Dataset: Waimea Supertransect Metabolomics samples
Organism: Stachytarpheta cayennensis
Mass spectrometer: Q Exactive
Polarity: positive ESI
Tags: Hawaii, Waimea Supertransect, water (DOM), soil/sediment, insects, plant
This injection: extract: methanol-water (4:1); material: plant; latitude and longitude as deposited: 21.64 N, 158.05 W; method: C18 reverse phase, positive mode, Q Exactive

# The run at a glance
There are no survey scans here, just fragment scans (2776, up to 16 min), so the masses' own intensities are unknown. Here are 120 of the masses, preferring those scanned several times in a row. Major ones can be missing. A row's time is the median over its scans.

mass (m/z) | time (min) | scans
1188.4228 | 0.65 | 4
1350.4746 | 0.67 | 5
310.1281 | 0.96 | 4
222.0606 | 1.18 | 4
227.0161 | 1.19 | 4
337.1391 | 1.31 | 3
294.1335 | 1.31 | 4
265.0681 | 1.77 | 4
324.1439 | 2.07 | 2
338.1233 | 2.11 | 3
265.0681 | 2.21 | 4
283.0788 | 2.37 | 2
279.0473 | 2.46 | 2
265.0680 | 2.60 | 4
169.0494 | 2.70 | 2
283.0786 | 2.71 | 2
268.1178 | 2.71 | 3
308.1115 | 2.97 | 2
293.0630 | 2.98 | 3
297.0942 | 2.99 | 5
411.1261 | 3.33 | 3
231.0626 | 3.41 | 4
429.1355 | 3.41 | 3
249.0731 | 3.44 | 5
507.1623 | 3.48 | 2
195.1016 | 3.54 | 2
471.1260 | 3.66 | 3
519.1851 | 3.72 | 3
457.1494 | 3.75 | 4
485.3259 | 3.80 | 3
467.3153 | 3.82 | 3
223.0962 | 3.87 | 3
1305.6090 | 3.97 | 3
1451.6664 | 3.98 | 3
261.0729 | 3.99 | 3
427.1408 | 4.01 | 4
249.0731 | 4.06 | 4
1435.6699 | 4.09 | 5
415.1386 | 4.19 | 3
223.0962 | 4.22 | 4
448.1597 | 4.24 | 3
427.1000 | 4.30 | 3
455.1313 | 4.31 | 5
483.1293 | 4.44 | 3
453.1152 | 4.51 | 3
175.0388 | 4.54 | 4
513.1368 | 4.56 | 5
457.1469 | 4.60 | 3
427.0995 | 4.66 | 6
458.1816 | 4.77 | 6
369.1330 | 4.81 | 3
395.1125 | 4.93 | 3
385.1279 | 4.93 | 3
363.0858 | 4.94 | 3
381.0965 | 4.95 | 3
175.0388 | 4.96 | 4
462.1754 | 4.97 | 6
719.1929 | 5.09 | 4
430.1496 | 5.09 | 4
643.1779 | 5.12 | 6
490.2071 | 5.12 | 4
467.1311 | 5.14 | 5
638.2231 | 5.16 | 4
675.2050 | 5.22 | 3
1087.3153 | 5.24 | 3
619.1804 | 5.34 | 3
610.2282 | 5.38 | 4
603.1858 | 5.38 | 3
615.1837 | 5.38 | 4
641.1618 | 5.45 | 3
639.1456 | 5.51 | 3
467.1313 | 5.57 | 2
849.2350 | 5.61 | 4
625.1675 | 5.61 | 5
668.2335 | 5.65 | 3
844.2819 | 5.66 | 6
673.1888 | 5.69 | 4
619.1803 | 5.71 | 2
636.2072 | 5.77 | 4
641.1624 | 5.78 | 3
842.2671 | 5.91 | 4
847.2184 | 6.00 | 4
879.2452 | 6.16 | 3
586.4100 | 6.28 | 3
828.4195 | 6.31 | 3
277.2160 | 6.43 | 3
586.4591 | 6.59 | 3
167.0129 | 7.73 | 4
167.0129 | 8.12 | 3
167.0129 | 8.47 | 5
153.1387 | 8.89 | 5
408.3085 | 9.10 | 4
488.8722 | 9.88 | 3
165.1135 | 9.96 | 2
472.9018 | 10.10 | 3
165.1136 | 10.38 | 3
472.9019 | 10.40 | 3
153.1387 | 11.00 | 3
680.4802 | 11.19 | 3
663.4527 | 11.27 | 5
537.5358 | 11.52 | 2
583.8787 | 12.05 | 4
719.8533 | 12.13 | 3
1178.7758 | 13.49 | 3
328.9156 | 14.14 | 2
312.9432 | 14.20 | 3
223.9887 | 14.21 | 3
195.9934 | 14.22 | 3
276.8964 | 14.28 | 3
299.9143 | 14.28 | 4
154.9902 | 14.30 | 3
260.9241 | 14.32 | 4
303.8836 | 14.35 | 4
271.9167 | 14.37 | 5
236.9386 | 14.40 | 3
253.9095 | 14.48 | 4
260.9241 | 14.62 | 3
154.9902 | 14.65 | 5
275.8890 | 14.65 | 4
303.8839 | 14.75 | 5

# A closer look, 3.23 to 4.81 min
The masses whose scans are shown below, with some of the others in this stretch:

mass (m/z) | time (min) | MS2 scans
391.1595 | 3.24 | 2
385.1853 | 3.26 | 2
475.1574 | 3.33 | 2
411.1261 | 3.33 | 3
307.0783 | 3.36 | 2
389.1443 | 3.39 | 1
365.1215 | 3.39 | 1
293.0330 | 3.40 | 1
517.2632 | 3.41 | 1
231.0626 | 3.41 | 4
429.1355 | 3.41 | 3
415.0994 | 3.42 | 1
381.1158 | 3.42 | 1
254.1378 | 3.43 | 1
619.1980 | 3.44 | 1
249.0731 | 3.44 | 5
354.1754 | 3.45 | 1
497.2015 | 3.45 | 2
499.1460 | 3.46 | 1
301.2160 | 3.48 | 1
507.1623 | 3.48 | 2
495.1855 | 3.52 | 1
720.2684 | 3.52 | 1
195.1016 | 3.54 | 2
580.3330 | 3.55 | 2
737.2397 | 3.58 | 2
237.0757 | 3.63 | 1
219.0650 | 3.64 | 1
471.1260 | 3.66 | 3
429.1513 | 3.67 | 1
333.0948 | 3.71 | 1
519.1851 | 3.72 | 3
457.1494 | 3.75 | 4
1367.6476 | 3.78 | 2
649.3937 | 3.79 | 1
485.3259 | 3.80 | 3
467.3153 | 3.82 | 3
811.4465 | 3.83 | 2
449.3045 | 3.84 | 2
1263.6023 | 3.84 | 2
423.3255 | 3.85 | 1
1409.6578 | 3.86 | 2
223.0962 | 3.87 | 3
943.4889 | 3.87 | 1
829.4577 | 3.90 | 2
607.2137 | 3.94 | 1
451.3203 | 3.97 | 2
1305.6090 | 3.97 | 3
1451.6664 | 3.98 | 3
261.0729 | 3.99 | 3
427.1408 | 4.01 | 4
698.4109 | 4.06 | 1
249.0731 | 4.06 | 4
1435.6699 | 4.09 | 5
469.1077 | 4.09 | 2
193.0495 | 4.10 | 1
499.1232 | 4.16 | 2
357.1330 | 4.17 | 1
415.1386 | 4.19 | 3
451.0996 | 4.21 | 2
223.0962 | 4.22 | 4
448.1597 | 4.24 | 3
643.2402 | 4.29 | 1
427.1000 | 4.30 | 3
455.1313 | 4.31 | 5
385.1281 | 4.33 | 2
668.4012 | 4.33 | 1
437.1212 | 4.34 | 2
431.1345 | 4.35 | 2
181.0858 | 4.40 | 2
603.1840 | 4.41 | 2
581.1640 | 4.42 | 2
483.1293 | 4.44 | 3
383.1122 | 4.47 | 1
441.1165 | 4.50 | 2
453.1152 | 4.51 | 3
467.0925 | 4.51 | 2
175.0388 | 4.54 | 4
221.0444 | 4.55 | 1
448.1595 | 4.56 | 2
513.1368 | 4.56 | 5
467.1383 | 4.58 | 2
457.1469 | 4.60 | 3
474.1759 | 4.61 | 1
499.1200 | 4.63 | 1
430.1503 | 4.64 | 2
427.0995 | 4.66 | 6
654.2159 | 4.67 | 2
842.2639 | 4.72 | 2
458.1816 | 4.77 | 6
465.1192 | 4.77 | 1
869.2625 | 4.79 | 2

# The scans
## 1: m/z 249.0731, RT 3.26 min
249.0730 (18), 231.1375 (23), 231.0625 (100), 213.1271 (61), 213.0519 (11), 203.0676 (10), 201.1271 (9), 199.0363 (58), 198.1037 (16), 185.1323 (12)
Best ion formula, uncertain: C11H14NaO5+. This ion alone may not settle the call.
Peaks: m/z 203.0676 C10H12NaO3+ loss of CH2O2; m/z 231.0625 C11H12NaO4+ loss of H2O; m/z 249.0730 C11H14NaO5+ (precursor)

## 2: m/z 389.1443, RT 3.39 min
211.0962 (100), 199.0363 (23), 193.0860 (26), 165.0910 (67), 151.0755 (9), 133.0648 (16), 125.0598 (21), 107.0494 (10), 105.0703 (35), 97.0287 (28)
C17H25O10+; most likely C17H24O10 as [M+H]+. No structure assigned.
Peaks: m/z 97.0287 C5H5O2+; m/z 105.0703 C8H9+; m/z 107.0494 C7H7O+; m/z 125.0598 C7H9O2+; m/z 133.0648 C9H9O+; m/z 151.0755 C9H11O2+; m/z 165.0910 C10H13O2+; m/z 193.0860 C11H13O3+ loss of C6H12O7; m/z 211.0962 C11H15O4+ loss of C6H10O6

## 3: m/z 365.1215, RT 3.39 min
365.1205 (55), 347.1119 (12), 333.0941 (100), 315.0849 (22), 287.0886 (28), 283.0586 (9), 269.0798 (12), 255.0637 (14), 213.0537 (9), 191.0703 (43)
Best ion formula, uncertain: C16H22NaO8+.
Peaks: m/z 191.0703 C11H11O3+ loss of C5H11NaO5; m/z 287.0886 C14H16NaO5+ loss of C2H6O3; m/z 333.0941 C15H18NaO7+ loss of CH4O; m/z 347.1119 C16H20NaO7+ loss of H2O; m/z 365.1205 C16H22NaO8+ (precursor)

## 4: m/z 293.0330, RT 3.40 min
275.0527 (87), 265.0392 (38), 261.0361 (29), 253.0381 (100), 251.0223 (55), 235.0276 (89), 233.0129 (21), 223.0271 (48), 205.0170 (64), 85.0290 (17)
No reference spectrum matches. Formula: undetermined. Precursor loses CO to 265.0392, C2H2O to 251.0223, C2H4O2 to 233.0129. Fragments with one fitting formula: 85.0290 C4H5O2+.

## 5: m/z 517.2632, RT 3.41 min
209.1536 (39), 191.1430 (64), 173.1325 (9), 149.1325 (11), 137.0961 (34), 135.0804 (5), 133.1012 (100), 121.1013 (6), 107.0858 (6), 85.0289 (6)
Tentatively Gusanlungionoside A, CC1=CC(=O)CC(C)(C)C1C=CC(C)OC1OC(CO)C(O)C(O)C1OC1OC(C)C(O)C(O)C1O or a related isomer (C25H40O11, [M+H]+). Likely class: Fatty Acyls.
Peaks: m/z 85.0289 C4H5O2+; m/z 107.0858 C8H11+; m/z 121.1013 C9H13+; m/z 133.1012 C10H13+; m/z 135.0804 C9H11O+; m/z 137.0961 C9H13O+; m/z 149.1325 C11H17+; m/z 173.1325 C13H17+; m/z 191.1430 C13H19O+; m/z 209.1536 C13H21O2+
Ranked candidates for C25H40O11 [M+H]+: Gusanlungionoside A, CC1=CC(=O)CC(C)(C)C1C=CC(C)OC1OC(CO)C(O)C(O)C1OC1OC(C)C(O)C(O)C1O, p=0.06; Eriojaposide B, CC1=CC(=O)CC(C)(C)C1C=CC(C)OC1OC(COC2OC(C)C(O)C(O)C2O)C(O)C(O)C1O, p=0.04; none of these, p=0.90

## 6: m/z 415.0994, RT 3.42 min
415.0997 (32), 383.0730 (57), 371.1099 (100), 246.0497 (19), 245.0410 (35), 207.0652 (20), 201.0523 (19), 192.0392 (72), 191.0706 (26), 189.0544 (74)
C19H20NaO9+; most likely C19H20O9 as [M+Na]+. No structure assigned.
Peaks: m/z 189.0544 C11H9O3+; m/z 191.0706 C11H11O3+; m/z 192.0392 C8H9NaO4+•; m/z 201.0523 C10H10NaO3+; m/z 207.0652 C11H11O4+; m/z 246.0497 C11H11NaO5+•; m/z 371.1099 C18H20NaO7+ loss of CO2; m/z 415.0997 C19H20NaO9+ (precursor)

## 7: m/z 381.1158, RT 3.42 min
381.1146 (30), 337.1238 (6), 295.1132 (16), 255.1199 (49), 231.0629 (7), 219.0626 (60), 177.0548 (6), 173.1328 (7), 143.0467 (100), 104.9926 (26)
C16H22NaO9+; most likely C16H22O9 as [M+Na]+. No structure assigned.
Peaks: m/z 143.0467 C8H8NaO+; m/z 173.1328 C13H17+; m/z 177.0548 C10H9O3+; m/z 219.0626 C10H12NaO4+ loss of C6H10O5; m/z 231.0629 C11H12NaO4+ loss of C5H10O5; m/z 381.1146 C16H22NaO9+ (precursor)

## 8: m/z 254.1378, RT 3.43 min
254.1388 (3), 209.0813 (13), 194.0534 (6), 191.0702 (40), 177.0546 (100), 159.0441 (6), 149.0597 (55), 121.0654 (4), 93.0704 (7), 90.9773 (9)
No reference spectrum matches. Tentative formulas, best first: C13H20NO4+ 0.42. Precursor loses C2H7N to 209.0813. Fragments with one fitting formula: 93.0704 C7H9+.

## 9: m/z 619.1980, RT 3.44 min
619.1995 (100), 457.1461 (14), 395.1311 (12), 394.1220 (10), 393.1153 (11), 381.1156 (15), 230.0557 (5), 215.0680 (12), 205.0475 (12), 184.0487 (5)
C28H36NaO14+; most likely C28H36O14 as [M+Na]+. No structure assigned.
Peaks: m/z 205.0475 C9H10NaO4+; m/z 215.0680 C11H12NaO3+; m/z 230.0557 C11H11NaO4+•; m/z 381.1156 C16H22NaO9+; m/z 393.1153 C17H22NaO9+; m/z 395.1311 C17H24NaO9+; m/z 619.1995 C28H36NaO14+ (precursor)

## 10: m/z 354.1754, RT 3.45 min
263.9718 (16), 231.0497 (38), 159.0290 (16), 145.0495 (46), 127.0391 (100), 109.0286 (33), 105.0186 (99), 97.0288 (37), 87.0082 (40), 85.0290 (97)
C14H28NO9+; most likely C14H24O9 as [M+NH4]+. No structure assigned. Likely class: Fatty Acyls.
Peaks: m/z 85.0290 C4H5O2+; m/z 87.0082 C3H3O3+; m/z 97.0288 C5H5O2+; m/z 105.0186 C3H5O4+; m/z 109.0286 C6H5O2+; m/z 127.0391 C6H7O3+; m/z 145.0495 C6H9O4+; m/z 159.0290 C6H7O5+
Ranked candidates for C14H24O9 [M+NH4]+: CC(C)CCOC1OC(COC(=O)CC(=O)O)C(O)C(O)C1O (in silico), p=0.07; CCCCCOC1OC(COC(=O)CC(=O)O)C(O)C(O)C1O (in silico), p=0.05; none of these, p=0.88

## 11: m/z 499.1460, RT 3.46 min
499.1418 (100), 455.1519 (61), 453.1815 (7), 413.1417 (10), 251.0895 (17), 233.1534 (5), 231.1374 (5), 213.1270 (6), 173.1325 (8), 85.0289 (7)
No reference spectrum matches. Formula: undetermined. Fragments with one fitting formula: 173.1325 C13H17+, 85.0289 C4H5O2+.

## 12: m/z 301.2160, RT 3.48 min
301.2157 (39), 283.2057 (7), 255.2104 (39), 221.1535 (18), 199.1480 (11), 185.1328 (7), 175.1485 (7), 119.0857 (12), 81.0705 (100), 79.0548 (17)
Composition C20H29O2+; not identified further.
Peaks: m/z 79.0548 C6H7+; m/z 81.0705 C6H9+; m/z 119.0857 C9H11+ loss of C11H18O2; m/z 175.1485 C13H19+ loss of C7H10O2; m/z 185.1328 C14H17+ loss of C6H12O2; m/z 199.1480 C15H19+ loss of C5H10O2; m/z 221.1535 C14H21O2+ loss of C6H8; m/z 255.2104 C19H27+ loss of CH2O2; m/z 283.2057 C20H27O+ loss of H2O; m/z 301.2157 C20H29O2+ (precursor)

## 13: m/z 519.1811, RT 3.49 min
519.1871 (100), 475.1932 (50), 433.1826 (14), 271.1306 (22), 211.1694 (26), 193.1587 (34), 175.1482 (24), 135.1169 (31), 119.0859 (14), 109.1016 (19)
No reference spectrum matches. Formula: undetermined. Precursor loses CO2 to 475.1932, C3H2O3 to 433.1826. Fragments with one fitting formula: 135.1169 C10H15+, 119.0859 C9H11+, 109.1016 C8H13+.

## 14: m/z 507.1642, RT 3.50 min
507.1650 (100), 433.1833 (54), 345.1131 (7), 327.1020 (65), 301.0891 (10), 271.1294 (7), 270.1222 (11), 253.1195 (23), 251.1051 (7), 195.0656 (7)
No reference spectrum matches. Formula: undetermined. Precursor loses C6H10O5 to 345.1131, C6H12O6 to 327.1020.

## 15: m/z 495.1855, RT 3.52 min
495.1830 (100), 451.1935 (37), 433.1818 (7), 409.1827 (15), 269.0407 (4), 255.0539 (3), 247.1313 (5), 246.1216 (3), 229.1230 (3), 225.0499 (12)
Best ion formula, uncertain: C22H32NaO11+. A better scan would help confirm this.
Peaks: m/z 229.1230 C15H17O2+; m/z 247.1313 C13H20NaO3+; m/z 451.1935 C21H32NaO9+ loss of CO2; m/z 495.1830 C22H32NaO11+ (precursor)

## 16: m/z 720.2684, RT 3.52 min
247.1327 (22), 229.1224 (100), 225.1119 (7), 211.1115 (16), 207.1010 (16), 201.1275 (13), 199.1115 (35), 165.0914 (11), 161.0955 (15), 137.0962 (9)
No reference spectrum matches. Formula: undetermined. Fragments with one fitting formula: 165.0914 C10H13O2+, 137.0962 C9H13O+.

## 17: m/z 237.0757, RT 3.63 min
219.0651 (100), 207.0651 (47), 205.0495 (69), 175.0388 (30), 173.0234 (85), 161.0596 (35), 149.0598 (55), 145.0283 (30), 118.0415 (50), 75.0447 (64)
Composition C12H13O5+; not identified further.
Peaks: m/z 75.0447 C3H7O2+ loss of C9H6O3; m/z 118.0415 C8H6O+•; m/z 145.0283 C9H5O2+ loss of C3H8O3; m/z 149.0598 C9H9O2+ loss of C3H4O3; m/z 161.0596 C10H9O2+ loss of C2H4O3; m/z 175.0388 C10H7O3+ loss of C2H6O2; m/z 205.0495 C11H9O4+ loss of CH4O; m/z 207.0651 C11H11O4+ loss of CH2O; m/z 219.0651 C12H11O4+ loss of H2O

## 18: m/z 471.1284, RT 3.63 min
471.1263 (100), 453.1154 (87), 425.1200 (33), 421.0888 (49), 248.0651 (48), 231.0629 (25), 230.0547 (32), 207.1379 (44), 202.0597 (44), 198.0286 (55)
C22H24NaO10+; most likely C22H24O10 as [M+Na]+. No structure assigned.
Peaks: m/z 198.0286 C10H7NaO3+•; m/z 202.0597 C10H11NaO3+•; m/z 207.1379 C13H19O2+; m/z 230.0547 C11H11NaO4+•; m/z 231.0629 C11H12NaO4+; m/z 248.0651 C11H13NaO5+•; m/z 453.1154 C22H22NaO9+ loss of H2O; m/z 471.1263 C22H24NaO10+ (precursor)

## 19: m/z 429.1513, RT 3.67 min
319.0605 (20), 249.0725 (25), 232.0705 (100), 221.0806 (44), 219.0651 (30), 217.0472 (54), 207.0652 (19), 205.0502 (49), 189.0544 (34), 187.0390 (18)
Best ion formula, uncertain: C21H26NaO8+.
Peaks: m/z 187.0390 C11H7O3+; m/z 189.0544 C11H9O3+; m/z 205.0502 C11H9O4+; m/z 207.0652 C11H11O4+; m/z 217.0472 C10H10NaO4+; m/z 219.0651 C12H11O4+; m/z 221.0806 C12H13O4+; m/z 232.0705 C11H13NaO4+•

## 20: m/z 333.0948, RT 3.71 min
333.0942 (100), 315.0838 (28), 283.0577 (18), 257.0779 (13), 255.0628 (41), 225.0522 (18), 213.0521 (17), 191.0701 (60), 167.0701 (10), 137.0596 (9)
C15H18NaO7+; most likely C15H18O7 as [M+Na]+. No structure assigned.
Peaks: m/z 137.0596 C8H9O2+ loss of C7H9NaO5; m/z 167.0701 C9H11O3+ loss of C6H7NaO4; m/z 191.0701 C11H11O3+ loss of C4H7NaO4; m/z 213.0521 C11H10NaO3+ loss of C4H8O4; m/z 225.0522 C12H10NaO3+ loss of C3H8O4; m/z 255.0628 C13H12NaO4+ loss of C2H6O3; m/z 315.0838 C15H16NaO6+ loss of H2O; m/z 333.0942 C15H18NaO7+ (precursor)

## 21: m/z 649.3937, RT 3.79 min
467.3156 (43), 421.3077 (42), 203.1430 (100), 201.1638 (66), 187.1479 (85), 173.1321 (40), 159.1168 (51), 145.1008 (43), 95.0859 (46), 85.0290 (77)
C36H57O10+; most likely C36H56O10 as [M+H]+. No structure assigned.
Peaks: m/z 85.0290 C4H5O2+; m/z 95.0859 C7H11+; m/z 145.1008 C11H13+; m/z 159.1168 C12H15+; m/z 173.1321 C13H17+; m/z 187.1479 C14H19+; m/z 201.1638 C15H21+; m/z 203.1430 C14H19O+; m/z 467.3156 C30H43O4+ loss of C6H14O6

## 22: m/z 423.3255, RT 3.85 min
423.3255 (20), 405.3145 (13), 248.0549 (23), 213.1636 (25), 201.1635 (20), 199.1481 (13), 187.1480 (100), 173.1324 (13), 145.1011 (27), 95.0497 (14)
Composition C29H43O2+; not identified further.
Peaks: m/z 95.0497 C6H7O+; m/z 145.1011 C11H13+; m/z 173.1324 C13H17+; m/z 187.1480 C14H19+; m/z 199.1481 C15H19+; m/z 201.1635 C15H21+; m/z 213.1636 C16H21+; m/z 423.3255 C29H43O2+ (precursor)

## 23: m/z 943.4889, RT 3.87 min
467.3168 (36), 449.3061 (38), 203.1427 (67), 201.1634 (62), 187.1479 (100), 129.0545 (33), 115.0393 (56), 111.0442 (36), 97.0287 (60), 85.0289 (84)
Composition C47H75O19+; not identified further. Likely class: Prenol lipids.
Peaks: m/z 85.0289 C4H5O2+; m/z 97.0287 C5H5O2+; m/z 111.0442 C6H7O2+; m/z 115.0393 C5H7O3+; m/z 129.0545 C6H9O3+; m/z 187.1479 C14H19+; m/z 201.1634 C15H21+; m/z 203.1427 C14H19O+; m/z 449.3061 C30H41O3+; m/z 467.3168 C30H43O4+

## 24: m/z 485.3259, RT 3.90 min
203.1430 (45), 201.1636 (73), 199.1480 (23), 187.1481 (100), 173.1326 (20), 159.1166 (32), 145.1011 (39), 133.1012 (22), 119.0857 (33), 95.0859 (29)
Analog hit: Asiatic Acid | CC1CCC2(C(=O)O)CCC3(C)C(=CCC4C5(C)CC(O)C(O)C(C)(CO)C5CCC43C)C2C1C | [M+H-H2O]+ | delta +13.9793 | +O -H2. That gives C30H45O5+. Suggests CH2 oxidized to a carbonyl. The formula is firmer than the structure.
Peaks: m/z 95.0859 C7H11+; m/z 119.0857 C9H11+; m/z 133.1012 C10H13+; m/z 145.1011 C11H13+; m/z 159.1166 C12H15+; m/z 173.1326 C13H17+; m/z 187.1481 C14H19+; m/z 199.1480 C15H19+; m/z 201.1636 C15H21+; m/z 203.1430 C14H19O+

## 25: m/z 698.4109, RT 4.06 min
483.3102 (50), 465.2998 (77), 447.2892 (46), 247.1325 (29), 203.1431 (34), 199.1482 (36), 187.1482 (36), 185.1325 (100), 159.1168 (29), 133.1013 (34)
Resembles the [M+NH4]+ spectrum of 3-(Hexopyranosyloxy)-2,6,23-trihydroxyolean-12-en-28-oic acid (CC1(C)CCC2(C(=O)O)CCC3(C)C(=CCC4C5(C)CC(O)C(OC6OC(CO)C(O)C(O)C6O)C(C)(CO)C5C(O)CC43C)C2C1, m/z 684.4317); the precursor differs by +O -H2. Likely C36H56O12, observed as [M+NH4]+. Treat the relationship as a lead only.
Peaks: m/z 133.1013 C10H13+; m/z 159.1168 C12H15+; m/z 185.1325 C14H17+; m/z 187.1482 C14H19+; m/z 199.1482 C15H19+; m/z 203.1431 C14H19O+

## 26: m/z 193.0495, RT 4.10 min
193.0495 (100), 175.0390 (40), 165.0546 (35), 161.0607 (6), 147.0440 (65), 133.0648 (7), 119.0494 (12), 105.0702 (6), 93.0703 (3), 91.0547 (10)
Level 3: related to the [M+H]+ ion of Pyrenocine A, CC=CC(=O)c1c(OC)cc(=O)oc1C, with -CH4 (-16.0313 Da). That gives C10H8O4 ([M+H]+). The scaffold is a hypothesis.
Peaks: m/z 91.0547 C7H7+ loss of C3H2O4; m/z 105.0702 C8H9+ loss of C2O4; m/z 119.0494 C8H7O+ loss of C2H2O3; m/z 147.0440 C9H7O2+ loss of CH2O2; m/z 165.0546 C9H9O3+ loss of CO; m/z 175.0390 C10H7O3+ loss of H2O; m/z 193.0495 C10H9O4+ (precursor)

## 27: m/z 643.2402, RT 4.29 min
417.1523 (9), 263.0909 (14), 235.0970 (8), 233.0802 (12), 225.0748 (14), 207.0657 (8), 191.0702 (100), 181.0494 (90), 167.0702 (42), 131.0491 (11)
Level 2: HDPP-syringaresinol | C33H38O13 | [M+H]+ | COc1cc(C(=O)C(CO)Oc2c(OC)cc(C3OCC4C(c5cc(OC)c(O)c(OC)c5)OCC34)cc2OC)cc(OC)c1O.
Peaks: m/z 131.0491 C9H7O+; m/z 167.0702 C9H11O3+; m/z 181.0494 C9H9O4+ from *C(=O)c1cc(OC)c(O)c(OC)c1; m/z 191.0702 C11H11O3+; m/z 207.0657 C11H11O4+; m/z 235.0970 C13H15O4+

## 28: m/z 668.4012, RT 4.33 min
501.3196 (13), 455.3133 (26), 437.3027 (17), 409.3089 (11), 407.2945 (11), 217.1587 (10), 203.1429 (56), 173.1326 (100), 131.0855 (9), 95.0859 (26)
C35H58NO11+; most likely C35H54O11 as [M+NH4]+. No structure assigned.
Peaks: m/z 95.0859 C7H11+; m/z 131.0855 C10H11+; m/z 173.1326 C13H17+; m/z 203.1429 C14H19O+; m/z 217.1587 C15H21O+

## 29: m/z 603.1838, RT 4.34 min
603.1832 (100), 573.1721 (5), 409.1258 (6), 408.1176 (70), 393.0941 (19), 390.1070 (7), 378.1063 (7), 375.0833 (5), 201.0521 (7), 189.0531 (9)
C31H32NaO11+; most likely C31H32O11 as [M+Na]+. No structure assigned. Likely class: 2-arylbenzofuran flavonoids.
Peaks: m/z 189.0531 C9H10NaO3+; m/z 201.0521 C10H10NaO3+; m/z 390.1070 C21H19NaO6+•; m/z 393.0941 C20H18NaO7+; m/z 408.1176 C21H21NaO7+•; m/z 409.1258 C21H22NaO7+ loss of C10H10O4; m/z 603.1832 C31H32NaO11+ (precursor)
Ranked candidates for C31H32O11 [M+Na]+: COc1cc(C(=O)C(CO)Oc2c(OC)cc(C3Oc4c(OC)cc(C=CC=O)cc4C3CO)cc2OC)ccc1O (in silico), p=0.16; none of these, p=0.84

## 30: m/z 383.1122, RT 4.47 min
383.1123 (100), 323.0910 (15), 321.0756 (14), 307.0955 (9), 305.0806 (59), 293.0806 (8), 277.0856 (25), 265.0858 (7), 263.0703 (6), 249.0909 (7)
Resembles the [M+H]+ spectrum of Diphyllin (COc1cc2c(O)c3c(c(-c4ccc5c(c4)OCO5)c2cc1OC)C(=O)OC3, m/z 381.0969); the precursor differs by +H2. So [M+H]+ of C21H18O7. Likely change: two more hydrogens (a reduced form). The link is tentative.
Peaks: m/z 249.0909 C17H13O2+ loss of C4H6O5; m/z 263.0703 C17H11O3+ loss of C4H8O4; m/z 265.0858 C17H13O3+ loss of C4H6O4; m/z 277.0856 C18H13O3+ loss of C3H6O4; m/z 293.0806 C18H13O4+ loss of C3H6O3; m/z 305.0806 C19H13O4+ loss of C2H6O3; m/z 321.0756 C19H13O5+ loss of C2H6O2; m/z 323.0910 C19H15O5+ loss of C2H4O2; m/z 383.1123 C21H19O7+ (precursor)

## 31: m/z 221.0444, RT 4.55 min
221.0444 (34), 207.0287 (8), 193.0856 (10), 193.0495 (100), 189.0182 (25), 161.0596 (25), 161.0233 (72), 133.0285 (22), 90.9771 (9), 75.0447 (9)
Composition C11H9O5+; not identified further.
Peaks: m/z 133.0285 C8H5O2+ loss of C3H4O3; m/z 161.0233 C9H5O3+ loss of C2H4O2; m/z 193.0495 C10H9O4+ loss of CO; m/z 207.0287 C10H7O5+ loss of CH2; m/z 221.0444 C11H9O5+ (precursor)

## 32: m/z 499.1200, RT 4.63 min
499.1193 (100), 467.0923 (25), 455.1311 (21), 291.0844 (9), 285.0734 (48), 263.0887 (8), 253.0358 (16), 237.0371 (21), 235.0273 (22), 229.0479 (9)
C23H24NaO11+; most likely C23H24O11 as [M+Na]+. No structure assigned.
Peaks: m/z 229.0479 C11H10NaO4+; m/z 237.0371 C9H10NaO6+; m/z 263.0887 C12H16NaO5+; m/z 285.0734 C14H14NaO5+; m/z 291.0844 C13H16NaO6+; m/z 455.1311 C22H24NaO9+ loss of CO2; m/z 499.1193 C23H24NaO11+ (precursor)

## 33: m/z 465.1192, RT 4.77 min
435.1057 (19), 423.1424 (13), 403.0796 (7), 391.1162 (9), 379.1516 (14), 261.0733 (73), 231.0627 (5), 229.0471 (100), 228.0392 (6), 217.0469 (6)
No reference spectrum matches. Tentative formulas, best first: C21H20F3N4O3S+ 0.24.

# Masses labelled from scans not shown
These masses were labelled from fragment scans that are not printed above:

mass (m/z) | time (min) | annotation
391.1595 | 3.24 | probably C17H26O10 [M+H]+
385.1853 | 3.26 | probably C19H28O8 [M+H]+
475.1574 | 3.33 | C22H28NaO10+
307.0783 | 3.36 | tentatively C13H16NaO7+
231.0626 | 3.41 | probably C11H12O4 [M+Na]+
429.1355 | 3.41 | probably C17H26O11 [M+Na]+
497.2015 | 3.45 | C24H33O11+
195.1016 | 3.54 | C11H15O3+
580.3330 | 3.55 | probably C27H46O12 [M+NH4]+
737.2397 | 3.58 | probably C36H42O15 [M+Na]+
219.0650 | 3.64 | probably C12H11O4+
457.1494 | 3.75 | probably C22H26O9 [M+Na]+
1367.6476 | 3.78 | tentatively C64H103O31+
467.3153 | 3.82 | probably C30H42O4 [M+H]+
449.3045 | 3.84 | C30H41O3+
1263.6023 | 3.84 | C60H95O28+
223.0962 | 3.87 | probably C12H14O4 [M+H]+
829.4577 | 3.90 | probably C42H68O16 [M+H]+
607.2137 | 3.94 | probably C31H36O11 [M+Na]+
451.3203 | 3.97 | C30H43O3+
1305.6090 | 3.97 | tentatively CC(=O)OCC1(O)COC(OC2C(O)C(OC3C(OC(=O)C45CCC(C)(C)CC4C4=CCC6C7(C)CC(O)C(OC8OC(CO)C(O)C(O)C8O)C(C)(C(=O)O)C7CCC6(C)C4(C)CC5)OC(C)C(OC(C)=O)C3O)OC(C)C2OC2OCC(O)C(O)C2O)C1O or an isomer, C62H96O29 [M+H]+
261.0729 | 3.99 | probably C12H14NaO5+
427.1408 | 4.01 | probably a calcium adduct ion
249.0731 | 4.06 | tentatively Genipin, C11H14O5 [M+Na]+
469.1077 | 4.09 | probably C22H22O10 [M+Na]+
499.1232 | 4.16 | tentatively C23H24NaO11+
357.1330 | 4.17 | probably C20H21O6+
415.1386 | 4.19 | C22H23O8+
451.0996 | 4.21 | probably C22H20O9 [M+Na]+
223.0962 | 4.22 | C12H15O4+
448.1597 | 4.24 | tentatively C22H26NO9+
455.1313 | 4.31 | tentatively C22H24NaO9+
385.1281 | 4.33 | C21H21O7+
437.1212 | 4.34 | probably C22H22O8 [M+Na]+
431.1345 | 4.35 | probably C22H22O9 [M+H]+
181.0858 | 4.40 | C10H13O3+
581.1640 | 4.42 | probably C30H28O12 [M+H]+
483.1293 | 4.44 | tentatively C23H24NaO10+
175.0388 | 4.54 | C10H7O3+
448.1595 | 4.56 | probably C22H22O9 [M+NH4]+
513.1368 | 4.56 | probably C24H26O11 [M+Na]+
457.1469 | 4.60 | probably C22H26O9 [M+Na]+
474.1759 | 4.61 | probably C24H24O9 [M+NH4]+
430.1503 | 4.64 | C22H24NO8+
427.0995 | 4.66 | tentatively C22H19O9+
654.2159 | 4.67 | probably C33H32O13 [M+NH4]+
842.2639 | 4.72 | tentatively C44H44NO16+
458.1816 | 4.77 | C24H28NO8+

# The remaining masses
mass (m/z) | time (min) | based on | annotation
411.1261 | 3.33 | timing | probably [M+Na]+ of the molecule that gives 389.1443 (C17H24O10)
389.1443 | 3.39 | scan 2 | probably C17H24O10 [M+H]+
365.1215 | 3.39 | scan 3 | tentatively C16H22NaO8+
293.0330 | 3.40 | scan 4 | not assigned
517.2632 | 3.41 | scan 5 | tentatively Gusanlungionoside A or an isomer, C25H40O11 [M+H]+
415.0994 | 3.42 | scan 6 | probably C19H20O9 [M+Na]+
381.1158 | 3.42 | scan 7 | probably C16H22O9 [M+Na]+
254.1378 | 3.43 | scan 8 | not assigned
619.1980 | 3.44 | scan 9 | probably C28H36O14 [M+Na]+
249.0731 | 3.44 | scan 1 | tentatively C11H14NaO5+
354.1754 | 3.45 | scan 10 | probably C14H24O9 [M+NH4]+
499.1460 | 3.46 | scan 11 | not assigned
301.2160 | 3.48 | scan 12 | C20H29O2+
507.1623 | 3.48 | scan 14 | not assigned
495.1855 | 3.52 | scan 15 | tentatively C22H32NaO11+
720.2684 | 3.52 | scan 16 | not assigned
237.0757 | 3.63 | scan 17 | C12H13O5+
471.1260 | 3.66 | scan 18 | probably C22H24O10 [M+Na]+
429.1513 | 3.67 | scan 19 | tentatively C21H26NaO8+
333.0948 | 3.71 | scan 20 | probably C15H18O7 [M+Na]+
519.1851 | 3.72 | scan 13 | not assigned
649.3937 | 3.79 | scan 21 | probably C36H56O10 [M+H]+
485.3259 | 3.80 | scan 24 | C30H45O5+
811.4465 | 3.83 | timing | probably [M+H-H2O]+ of the molecule that gives 829.4577 (C42H68O16)
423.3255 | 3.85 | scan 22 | C29H43O2+
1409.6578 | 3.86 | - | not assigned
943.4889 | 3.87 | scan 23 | C47H75O19+
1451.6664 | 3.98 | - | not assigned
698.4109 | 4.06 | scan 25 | probably C36H56O12 [M+NH4]+
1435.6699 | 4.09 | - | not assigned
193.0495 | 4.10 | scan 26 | probably C10H8O4 [M+H]+
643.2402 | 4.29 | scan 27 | putatively HDPP-syringaresinol, C33H38O13 [M+H]+
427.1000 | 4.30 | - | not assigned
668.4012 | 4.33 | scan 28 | probably C35H54O11 [M+NH4]+
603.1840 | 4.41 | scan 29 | probably C31H32O11 [M+Na]+
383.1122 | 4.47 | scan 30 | probably C21H18O7 [M+H]+
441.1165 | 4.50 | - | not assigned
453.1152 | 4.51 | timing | probably [M+Na]+ of the molecule that gives 448.1595 (C22H22O9)
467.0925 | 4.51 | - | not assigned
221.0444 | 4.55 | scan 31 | C11H9O5+
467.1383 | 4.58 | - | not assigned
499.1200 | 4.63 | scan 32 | probably C23H24O11 [M+Na]+
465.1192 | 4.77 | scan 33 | not assigned
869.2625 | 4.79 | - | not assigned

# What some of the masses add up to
- At 3.39 min, 2 masses probably come from one molecule, C17H24O10: 389.1443 [M+H]+ and 411.1261 [M+Na]+.
- At 3.90 min, 2 masses probably come from one molecule, C42H68O16: 829.4577 [M+H]+ and 811.4465 [M+H-H2O]+.
- At 4.56 min, 2 masses probably come from one molecule, C22H22O9: 448.1595 [M+NH4]+ and 453.1152 [M+Na]+.